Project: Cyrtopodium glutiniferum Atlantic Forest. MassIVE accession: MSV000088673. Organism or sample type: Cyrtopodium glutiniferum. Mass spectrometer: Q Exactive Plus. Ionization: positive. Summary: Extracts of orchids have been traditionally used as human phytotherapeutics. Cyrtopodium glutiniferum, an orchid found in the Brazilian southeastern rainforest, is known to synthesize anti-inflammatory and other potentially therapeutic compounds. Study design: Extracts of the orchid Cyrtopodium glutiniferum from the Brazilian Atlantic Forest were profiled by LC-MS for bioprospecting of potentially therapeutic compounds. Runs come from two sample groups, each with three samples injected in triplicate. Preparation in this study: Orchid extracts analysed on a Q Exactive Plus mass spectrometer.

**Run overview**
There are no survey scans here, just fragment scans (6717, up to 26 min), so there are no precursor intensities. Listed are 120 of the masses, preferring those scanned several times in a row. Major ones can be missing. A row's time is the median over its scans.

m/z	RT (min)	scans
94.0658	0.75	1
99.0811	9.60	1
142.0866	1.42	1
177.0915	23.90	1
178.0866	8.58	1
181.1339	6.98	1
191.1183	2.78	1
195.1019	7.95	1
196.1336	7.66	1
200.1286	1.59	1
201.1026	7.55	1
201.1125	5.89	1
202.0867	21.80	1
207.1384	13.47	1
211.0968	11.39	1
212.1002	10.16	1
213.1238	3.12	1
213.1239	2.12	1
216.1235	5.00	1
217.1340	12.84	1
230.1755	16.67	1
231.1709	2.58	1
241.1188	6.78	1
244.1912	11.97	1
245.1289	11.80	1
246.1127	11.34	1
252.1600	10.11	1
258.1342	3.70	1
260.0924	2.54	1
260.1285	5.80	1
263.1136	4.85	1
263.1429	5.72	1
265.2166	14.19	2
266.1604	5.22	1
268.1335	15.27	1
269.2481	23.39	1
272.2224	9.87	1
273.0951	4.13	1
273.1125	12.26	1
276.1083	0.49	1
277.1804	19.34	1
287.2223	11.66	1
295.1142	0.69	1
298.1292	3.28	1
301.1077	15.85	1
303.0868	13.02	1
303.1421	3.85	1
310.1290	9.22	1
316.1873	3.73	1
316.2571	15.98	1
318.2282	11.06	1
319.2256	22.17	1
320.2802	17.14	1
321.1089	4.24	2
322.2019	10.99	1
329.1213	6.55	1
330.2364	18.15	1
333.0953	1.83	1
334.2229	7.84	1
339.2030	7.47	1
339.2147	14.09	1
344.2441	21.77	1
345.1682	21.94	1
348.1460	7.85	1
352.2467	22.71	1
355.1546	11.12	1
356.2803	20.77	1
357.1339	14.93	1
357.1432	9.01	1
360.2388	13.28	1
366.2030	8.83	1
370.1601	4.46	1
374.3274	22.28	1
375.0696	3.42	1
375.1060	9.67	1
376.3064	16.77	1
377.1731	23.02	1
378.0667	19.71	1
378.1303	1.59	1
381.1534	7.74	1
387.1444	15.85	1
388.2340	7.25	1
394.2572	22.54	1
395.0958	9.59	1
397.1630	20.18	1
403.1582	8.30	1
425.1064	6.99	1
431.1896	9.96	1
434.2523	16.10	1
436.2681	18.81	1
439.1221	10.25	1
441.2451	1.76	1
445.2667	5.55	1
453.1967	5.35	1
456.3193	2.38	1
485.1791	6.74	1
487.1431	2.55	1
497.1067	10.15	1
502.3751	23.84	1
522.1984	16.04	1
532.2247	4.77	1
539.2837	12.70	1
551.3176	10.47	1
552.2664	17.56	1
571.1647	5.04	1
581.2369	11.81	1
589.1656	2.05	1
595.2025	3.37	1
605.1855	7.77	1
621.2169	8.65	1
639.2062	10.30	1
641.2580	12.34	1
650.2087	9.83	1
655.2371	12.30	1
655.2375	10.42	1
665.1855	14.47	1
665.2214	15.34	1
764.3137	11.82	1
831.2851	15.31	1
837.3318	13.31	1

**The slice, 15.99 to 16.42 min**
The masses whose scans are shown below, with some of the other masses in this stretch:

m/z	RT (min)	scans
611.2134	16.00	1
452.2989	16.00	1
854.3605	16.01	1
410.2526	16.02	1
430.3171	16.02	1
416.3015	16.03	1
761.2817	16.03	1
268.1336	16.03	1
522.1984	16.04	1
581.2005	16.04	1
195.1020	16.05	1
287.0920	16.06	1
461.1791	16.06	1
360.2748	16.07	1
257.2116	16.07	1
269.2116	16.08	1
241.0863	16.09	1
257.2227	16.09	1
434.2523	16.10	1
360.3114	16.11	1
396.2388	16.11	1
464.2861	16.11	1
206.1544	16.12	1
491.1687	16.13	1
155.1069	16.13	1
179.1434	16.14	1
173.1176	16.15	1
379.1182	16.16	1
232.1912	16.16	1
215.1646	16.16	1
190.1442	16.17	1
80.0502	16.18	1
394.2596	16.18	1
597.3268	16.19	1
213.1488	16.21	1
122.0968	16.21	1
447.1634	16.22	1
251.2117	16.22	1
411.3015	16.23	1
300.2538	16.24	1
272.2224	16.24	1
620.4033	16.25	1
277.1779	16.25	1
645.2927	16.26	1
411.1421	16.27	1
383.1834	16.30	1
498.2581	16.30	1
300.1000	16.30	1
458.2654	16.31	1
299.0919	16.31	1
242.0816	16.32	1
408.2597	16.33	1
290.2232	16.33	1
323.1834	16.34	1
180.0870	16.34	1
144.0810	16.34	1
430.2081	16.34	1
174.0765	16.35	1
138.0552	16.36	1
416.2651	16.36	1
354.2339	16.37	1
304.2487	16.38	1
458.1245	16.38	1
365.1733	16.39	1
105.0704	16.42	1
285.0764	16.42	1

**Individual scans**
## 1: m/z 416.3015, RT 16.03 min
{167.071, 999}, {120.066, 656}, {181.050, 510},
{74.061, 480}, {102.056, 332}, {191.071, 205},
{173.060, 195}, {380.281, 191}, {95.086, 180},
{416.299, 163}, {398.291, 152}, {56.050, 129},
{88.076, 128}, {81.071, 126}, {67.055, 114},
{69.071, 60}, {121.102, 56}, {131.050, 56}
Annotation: Likely formula C22H41NO6 ([M+H]+, ion C22H42NO6+). Confidence 0.93.

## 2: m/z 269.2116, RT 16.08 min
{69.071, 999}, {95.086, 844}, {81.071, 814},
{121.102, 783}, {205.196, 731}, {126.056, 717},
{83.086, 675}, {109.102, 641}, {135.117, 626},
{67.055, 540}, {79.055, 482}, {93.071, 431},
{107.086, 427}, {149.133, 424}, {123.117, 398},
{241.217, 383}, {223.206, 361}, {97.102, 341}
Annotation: Fragment formulas: 121.102 C9H13+, 95.086 C7H11+, 81.071 C6H9+, 69.071 C5H9+. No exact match. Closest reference: MG 16:1 ([M+H-H2O]+ 311.2581), shifted by -42.0470 (-C3H6). Ion formula C16H29O3+. The link is tentative.

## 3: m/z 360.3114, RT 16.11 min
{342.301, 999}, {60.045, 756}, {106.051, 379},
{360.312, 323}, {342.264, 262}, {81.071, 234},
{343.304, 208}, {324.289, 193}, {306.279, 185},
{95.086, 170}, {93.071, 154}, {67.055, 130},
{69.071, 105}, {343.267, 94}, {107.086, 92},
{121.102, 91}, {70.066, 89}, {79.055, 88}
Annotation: Mass differences fit H2O to 342.301. Likely formula C20H41NO4 ([M+H]+, ion C20H42NO4+). Confidence 0.93.

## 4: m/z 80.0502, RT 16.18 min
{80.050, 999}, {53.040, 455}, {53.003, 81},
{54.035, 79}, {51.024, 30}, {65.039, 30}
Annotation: Mass differences fit HCN to 53.040. Low-mass fragments fit 65.039 C5H5+.

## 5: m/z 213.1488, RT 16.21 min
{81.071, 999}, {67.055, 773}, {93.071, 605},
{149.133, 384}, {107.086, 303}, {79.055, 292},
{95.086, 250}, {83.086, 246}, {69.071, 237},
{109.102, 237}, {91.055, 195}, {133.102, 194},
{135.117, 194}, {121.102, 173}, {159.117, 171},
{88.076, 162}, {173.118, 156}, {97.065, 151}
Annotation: Fragments: 93.071 C7H9+, 81.071 C6H9+, 67.055 C5H7+. Composition C12H21O3+; not identified further. Confidence 1.00.
Candidates for C12H22O4 [M+H-H2O]+, with the chance of each:
  13% Dodecanedioic acid, O=C(O)CCCCCCCCCCC(=O)O
  87% something else

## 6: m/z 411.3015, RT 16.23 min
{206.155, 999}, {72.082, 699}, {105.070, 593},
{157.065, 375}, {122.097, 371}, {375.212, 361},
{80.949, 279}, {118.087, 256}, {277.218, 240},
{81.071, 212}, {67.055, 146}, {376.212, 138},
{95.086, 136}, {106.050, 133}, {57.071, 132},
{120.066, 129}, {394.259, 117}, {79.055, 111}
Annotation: Tentative composition C26H39N2O2+. Confidence 0.82.

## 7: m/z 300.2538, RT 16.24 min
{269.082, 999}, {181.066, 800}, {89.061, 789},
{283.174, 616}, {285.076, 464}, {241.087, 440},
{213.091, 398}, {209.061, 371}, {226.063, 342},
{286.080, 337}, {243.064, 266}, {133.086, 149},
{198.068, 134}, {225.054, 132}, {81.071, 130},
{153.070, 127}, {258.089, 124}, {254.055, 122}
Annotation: Low-mass fragments fit 89.061 C4H9O2+, 81.071 C6H9+. Commonly read as 89.061 (polyethylene glycol unit), though other structures fit.

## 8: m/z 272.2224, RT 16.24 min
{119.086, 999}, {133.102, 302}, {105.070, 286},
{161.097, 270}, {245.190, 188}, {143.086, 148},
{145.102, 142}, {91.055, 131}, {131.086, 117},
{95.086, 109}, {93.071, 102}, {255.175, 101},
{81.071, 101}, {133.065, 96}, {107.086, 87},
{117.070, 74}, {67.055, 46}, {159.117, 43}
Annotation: Peaks explained: 133.102 C10H13+, 119.086 C9H11+. Likely formula C15H26O3 ([M+NH4]+, ion C15H30NO3+). Confidence 0.79.

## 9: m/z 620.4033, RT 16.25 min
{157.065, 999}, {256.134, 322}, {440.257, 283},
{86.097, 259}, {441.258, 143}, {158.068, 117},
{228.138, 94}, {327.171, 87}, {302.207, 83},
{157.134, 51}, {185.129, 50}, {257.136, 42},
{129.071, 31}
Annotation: Low-mass fragments fit 157.065 C11H9O+, 86.097 C5H12N+. Commonly read as 86.097 (leucine or isoleucine immonium), though other structures fit.

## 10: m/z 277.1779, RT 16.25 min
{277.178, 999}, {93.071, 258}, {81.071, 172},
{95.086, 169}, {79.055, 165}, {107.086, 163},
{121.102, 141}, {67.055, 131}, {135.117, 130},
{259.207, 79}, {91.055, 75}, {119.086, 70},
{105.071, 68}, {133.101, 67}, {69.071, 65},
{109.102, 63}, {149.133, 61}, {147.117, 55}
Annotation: Appears at about the same time as scan 8, and together they fit one molecule, C15H26O3, as [M+NH4]+ there and [M+Na]+ here. That would make the ion C15H26NaO3+.

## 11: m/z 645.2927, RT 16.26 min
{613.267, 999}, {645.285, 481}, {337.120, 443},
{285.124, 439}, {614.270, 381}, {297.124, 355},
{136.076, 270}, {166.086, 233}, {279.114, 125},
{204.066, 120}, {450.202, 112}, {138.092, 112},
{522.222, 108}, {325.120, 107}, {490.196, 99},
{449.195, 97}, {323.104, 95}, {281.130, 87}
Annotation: Assigned product ions: 337.120 C19H17N2O4+, 297.124 C17H17N2O3+, 285.124 C16H17N2O3+, 136.076 C8H10NO+. Likely formula C35H40N4O8 ([M+H]+, ion C35H41N4O8+). Confidence 0.97. Likely class: Tetrapyrroles and derivatives.

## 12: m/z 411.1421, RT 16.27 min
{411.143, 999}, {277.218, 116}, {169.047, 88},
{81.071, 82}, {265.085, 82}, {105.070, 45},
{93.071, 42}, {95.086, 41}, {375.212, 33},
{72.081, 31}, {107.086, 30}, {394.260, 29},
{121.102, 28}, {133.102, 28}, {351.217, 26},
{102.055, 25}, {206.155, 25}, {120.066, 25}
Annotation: Mass differences fit C6H10O4 to 265.085. Likely formula C21H24O7 ([M+Na]+, ion C21H24NaO7+). Confidence 0.95.

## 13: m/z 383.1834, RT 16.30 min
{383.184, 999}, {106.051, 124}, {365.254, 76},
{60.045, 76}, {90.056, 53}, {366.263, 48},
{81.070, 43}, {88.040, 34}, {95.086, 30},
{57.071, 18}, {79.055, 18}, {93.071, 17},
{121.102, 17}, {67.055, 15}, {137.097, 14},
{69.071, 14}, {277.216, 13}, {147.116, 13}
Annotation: Low-mass fragments fit 106.051 C3H8NO3+, 95.086 C7H11+, 90.056 C3H8NO2+, 88.040 C3H6NO2+, 81.070 C6H9+.

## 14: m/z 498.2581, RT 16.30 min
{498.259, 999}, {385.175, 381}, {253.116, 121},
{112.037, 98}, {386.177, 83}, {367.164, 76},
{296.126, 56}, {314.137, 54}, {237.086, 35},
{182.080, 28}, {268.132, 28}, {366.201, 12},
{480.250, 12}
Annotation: Fragments: 385.175 C19H26N2NaO5+, 253.116 C10H18N2NaO4+, 112.037 C3H7NNaO2+. Likely formula C25H37N3O6 ([M+Na]+, ion C25H37N3NaO6+). Confidence 0.84.

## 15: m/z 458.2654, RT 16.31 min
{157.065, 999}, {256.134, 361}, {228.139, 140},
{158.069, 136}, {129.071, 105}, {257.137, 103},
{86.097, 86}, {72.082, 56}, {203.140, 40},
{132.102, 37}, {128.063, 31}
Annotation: Likely formula C25H35N3O5 ([M+H]+, ion C25H36N3O5+). Confidence 0.78.

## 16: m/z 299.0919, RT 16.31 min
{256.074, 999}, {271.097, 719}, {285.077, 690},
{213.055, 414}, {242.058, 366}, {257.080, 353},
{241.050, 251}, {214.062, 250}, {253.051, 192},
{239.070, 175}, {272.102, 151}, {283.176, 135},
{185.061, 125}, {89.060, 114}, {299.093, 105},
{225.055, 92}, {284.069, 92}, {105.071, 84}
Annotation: Composition C17H15O5+; not identified further. Confidence 0.97.

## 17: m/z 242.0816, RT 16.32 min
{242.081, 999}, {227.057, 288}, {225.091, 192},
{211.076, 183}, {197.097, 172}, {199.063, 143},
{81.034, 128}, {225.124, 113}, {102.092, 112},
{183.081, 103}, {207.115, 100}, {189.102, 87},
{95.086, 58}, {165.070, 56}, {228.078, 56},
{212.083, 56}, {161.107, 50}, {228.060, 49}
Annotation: Low-mass fragments fit 102.092 C5H12NO+, 81.034 C5H5O+.

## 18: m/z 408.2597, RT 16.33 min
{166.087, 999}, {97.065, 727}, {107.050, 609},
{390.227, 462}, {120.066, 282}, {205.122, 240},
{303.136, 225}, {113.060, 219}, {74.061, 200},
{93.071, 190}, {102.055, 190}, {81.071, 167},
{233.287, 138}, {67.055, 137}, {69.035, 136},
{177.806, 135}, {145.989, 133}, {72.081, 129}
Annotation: Low-mass fragments fit 120.066 C4H10NO3+, 113.060 C6H9O2+, 107.050 C7H7O+, 97.065 C6H9O+, 74.061 C3H8NO+.

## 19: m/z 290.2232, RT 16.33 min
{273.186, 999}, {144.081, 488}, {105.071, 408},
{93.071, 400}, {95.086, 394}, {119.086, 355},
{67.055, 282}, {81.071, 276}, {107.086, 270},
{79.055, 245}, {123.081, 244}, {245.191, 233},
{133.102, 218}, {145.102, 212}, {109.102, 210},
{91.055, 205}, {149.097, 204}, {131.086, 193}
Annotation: Low-mass fragments fit 144.081 C10H10N+, 119.086 C9H11+, 105.071 C8H9+, 95.086 C7H11+, 93.071 C7H9+. Formula candidates: C17H28N3O+, score 0.64. Top candidate: [M+H]+ of C17H27N3O.

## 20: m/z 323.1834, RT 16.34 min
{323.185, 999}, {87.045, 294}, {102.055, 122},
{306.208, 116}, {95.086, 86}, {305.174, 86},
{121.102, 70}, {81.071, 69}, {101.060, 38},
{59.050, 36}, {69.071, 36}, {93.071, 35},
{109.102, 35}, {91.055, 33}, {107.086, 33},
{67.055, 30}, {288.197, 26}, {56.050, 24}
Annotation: Mass differences fit H2O to 305.174. Tentative composition C16H28NaO5+. Confidence 0.67.

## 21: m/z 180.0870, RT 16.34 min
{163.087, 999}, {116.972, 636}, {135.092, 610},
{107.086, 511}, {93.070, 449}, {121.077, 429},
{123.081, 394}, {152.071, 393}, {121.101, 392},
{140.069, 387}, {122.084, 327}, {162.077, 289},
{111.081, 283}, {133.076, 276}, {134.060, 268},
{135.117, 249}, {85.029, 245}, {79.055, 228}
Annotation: Mass differences fit H2O to 162.077. Assigned ions: 162.077 C6H12NO4+, 85.029 C4H5O2+. Likely formula C6H13NO5 ([M+H]+, ion C6H14NO5+). Some main peaks are unassigned, so the spectrum may be mixed.

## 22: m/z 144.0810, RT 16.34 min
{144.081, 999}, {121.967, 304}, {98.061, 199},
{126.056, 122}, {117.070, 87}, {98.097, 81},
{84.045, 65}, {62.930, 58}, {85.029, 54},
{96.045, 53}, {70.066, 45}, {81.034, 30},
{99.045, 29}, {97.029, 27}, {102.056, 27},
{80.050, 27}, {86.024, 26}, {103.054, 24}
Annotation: Mass differences fit HCN to 117.070. Tentative composition C10H10N+.

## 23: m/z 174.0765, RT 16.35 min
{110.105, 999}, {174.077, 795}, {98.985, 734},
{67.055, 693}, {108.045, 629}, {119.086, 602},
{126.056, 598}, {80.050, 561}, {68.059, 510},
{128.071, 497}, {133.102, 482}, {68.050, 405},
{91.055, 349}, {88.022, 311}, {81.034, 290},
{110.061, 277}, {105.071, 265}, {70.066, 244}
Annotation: Mass differences fit CH2O2 to 128.071, CH2O2 + H2O to 110.061. Tentative composition C7H12NO4+.

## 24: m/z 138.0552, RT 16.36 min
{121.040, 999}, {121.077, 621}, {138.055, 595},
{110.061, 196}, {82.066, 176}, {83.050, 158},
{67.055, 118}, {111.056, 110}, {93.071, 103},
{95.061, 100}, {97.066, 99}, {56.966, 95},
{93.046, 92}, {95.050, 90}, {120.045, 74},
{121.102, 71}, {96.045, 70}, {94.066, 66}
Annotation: Mass differences fit CO to 110.061. Tentative composition C7H8NO2+. Some main peaks are unassigned, so the spectrum may be mixed.

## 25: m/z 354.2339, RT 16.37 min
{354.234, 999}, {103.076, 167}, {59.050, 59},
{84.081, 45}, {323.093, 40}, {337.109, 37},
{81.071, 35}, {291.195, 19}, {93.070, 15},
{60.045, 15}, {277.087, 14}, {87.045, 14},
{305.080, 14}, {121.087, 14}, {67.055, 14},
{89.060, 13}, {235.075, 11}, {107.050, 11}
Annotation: Low-mass fragments fit 103.076 C5H11O2+, 93.070 C7H9+, 84.081 C5H10N+, 81.071 C6H9+, 59.050 C3H7O+. Commonly read as 84.081 (lysine or pipecolate immonium), though other structures fit.

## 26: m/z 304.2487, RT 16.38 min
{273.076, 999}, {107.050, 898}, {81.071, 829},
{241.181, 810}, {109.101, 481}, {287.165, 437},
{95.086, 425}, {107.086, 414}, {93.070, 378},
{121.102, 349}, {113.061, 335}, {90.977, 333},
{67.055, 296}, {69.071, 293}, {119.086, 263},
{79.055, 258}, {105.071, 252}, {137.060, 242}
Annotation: Low-mass fragments fit 95.086 C7H11+, 93.070 C7H9+, 81.071 C6H9+, 79.055 C6H7+, 69.071 C5H9+.

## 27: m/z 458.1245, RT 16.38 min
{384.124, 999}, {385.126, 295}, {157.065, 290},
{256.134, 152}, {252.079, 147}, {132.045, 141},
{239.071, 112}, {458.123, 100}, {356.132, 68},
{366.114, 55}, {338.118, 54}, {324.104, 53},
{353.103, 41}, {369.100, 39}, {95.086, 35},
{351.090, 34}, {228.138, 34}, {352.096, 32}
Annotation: Tentative composition C26H20NO7+. Confidence 0.51.

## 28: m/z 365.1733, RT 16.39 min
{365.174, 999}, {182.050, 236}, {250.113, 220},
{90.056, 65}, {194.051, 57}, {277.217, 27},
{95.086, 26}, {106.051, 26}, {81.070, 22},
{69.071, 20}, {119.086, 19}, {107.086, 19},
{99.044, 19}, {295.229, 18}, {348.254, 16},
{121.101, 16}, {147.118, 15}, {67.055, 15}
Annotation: Tentative composition C18H30KO5+. This ion alone may not settle the call. Confidence 0.72.

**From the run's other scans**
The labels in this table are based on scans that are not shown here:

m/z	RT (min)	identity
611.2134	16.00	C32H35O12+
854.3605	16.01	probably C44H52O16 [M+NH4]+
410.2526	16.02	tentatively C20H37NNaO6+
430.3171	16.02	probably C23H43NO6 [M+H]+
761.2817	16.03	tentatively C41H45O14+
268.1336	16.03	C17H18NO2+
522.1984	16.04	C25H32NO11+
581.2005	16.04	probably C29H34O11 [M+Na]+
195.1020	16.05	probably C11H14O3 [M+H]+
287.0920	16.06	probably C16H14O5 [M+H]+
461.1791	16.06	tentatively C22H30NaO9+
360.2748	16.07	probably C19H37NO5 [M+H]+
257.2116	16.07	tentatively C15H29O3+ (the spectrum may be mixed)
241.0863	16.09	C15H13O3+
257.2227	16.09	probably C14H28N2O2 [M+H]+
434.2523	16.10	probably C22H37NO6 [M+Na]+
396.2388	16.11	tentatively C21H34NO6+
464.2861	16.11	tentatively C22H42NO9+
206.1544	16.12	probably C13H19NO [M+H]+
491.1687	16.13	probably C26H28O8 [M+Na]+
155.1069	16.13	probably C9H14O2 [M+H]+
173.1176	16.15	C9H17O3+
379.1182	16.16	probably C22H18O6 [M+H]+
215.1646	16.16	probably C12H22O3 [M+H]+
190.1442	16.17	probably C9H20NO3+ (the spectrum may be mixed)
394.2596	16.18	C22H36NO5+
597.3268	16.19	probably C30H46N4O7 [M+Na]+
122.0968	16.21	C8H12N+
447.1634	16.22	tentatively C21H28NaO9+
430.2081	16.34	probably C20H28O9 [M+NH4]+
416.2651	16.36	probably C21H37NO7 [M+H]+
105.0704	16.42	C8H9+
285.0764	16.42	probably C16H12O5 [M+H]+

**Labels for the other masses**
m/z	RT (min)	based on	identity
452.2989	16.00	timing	probably [M+Na]+ of the molecule that gives 430.3171 (C23H43NO6)
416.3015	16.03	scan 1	probably C22H41NO6 [M+H]+
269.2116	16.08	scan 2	C16H29O3+
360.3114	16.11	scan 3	probably C20H41NO4 [M+H]+
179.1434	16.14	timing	probably [M+H-2H2O]+ of the molecule that gives 215.1646 (C12H22O3)
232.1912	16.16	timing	probably [M+NH4]+ of the molecule that gives 215.1646 (C12H22O3)
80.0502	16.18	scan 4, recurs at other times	unassigned (perhaps background, or a peak's tail)
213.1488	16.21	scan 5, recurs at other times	C12H21O3+ (perhaps background, or a peak's tail)
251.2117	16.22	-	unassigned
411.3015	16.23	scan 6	tentatively C26H39N2O2+
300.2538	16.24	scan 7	unassigned
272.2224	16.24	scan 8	probably C15H26O3 [M+NH4]+
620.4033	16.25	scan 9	unassigned
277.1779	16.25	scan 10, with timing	probably [M+Na]+ of the molecule that gives 272.2224 (C15H26O3)
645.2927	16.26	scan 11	probably C35H40N4O8 [M+H]+
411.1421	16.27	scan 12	probably C21H24O7 [M+Na]+
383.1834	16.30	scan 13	unassigned
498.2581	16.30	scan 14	probably C25H37N3O6 [M+Na]+
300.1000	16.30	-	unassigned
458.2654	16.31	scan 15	probably C25H35N3O5 [M+H]+
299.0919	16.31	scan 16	C17H15O5+
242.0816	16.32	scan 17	unassigned
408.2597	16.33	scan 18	unassigned
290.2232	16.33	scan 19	unassigned
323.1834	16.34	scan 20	tentatively C16H28NaO5+
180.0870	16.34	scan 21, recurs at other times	probably C6H13NO5 [M+H]+ (the spectrum may be mixed) (perhaps background, or a peak's tail)
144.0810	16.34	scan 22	tentatively C10H10N+
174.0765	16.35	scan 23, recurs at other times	tentatively C7H12NO4+ (perhaps background, or a peak's tail)
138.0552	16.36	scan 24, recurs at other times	tentatively C7H8NO2+ (the spectrum may be mixed) (perhaps background, or a peak's tail)
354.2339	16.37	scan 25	unassigned
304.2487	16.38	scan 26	unassigned
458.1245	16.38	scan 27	tentatively C26H20NO7+
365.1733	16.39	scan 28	tentatively C18H30KO5+

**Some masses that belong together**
- At 16.02 min, 2 masses probably come from one molecule, C23H43NO6: 430.3171 [M+H]+ and 452.2989 [M+Na]+.
- At 16.16 min, 3 masses probably come from one molecule, C12H22O3: 215.1646 [M+H]+, 232.1912 [M+NH4]+ and 179.1434 [M+H-2H2O]+.
- At 16.24 min, 2 masses probably come from one molecule, C15H26O3: 272.2224 [M+NH4]+ and 277.1779 [M+Na]+.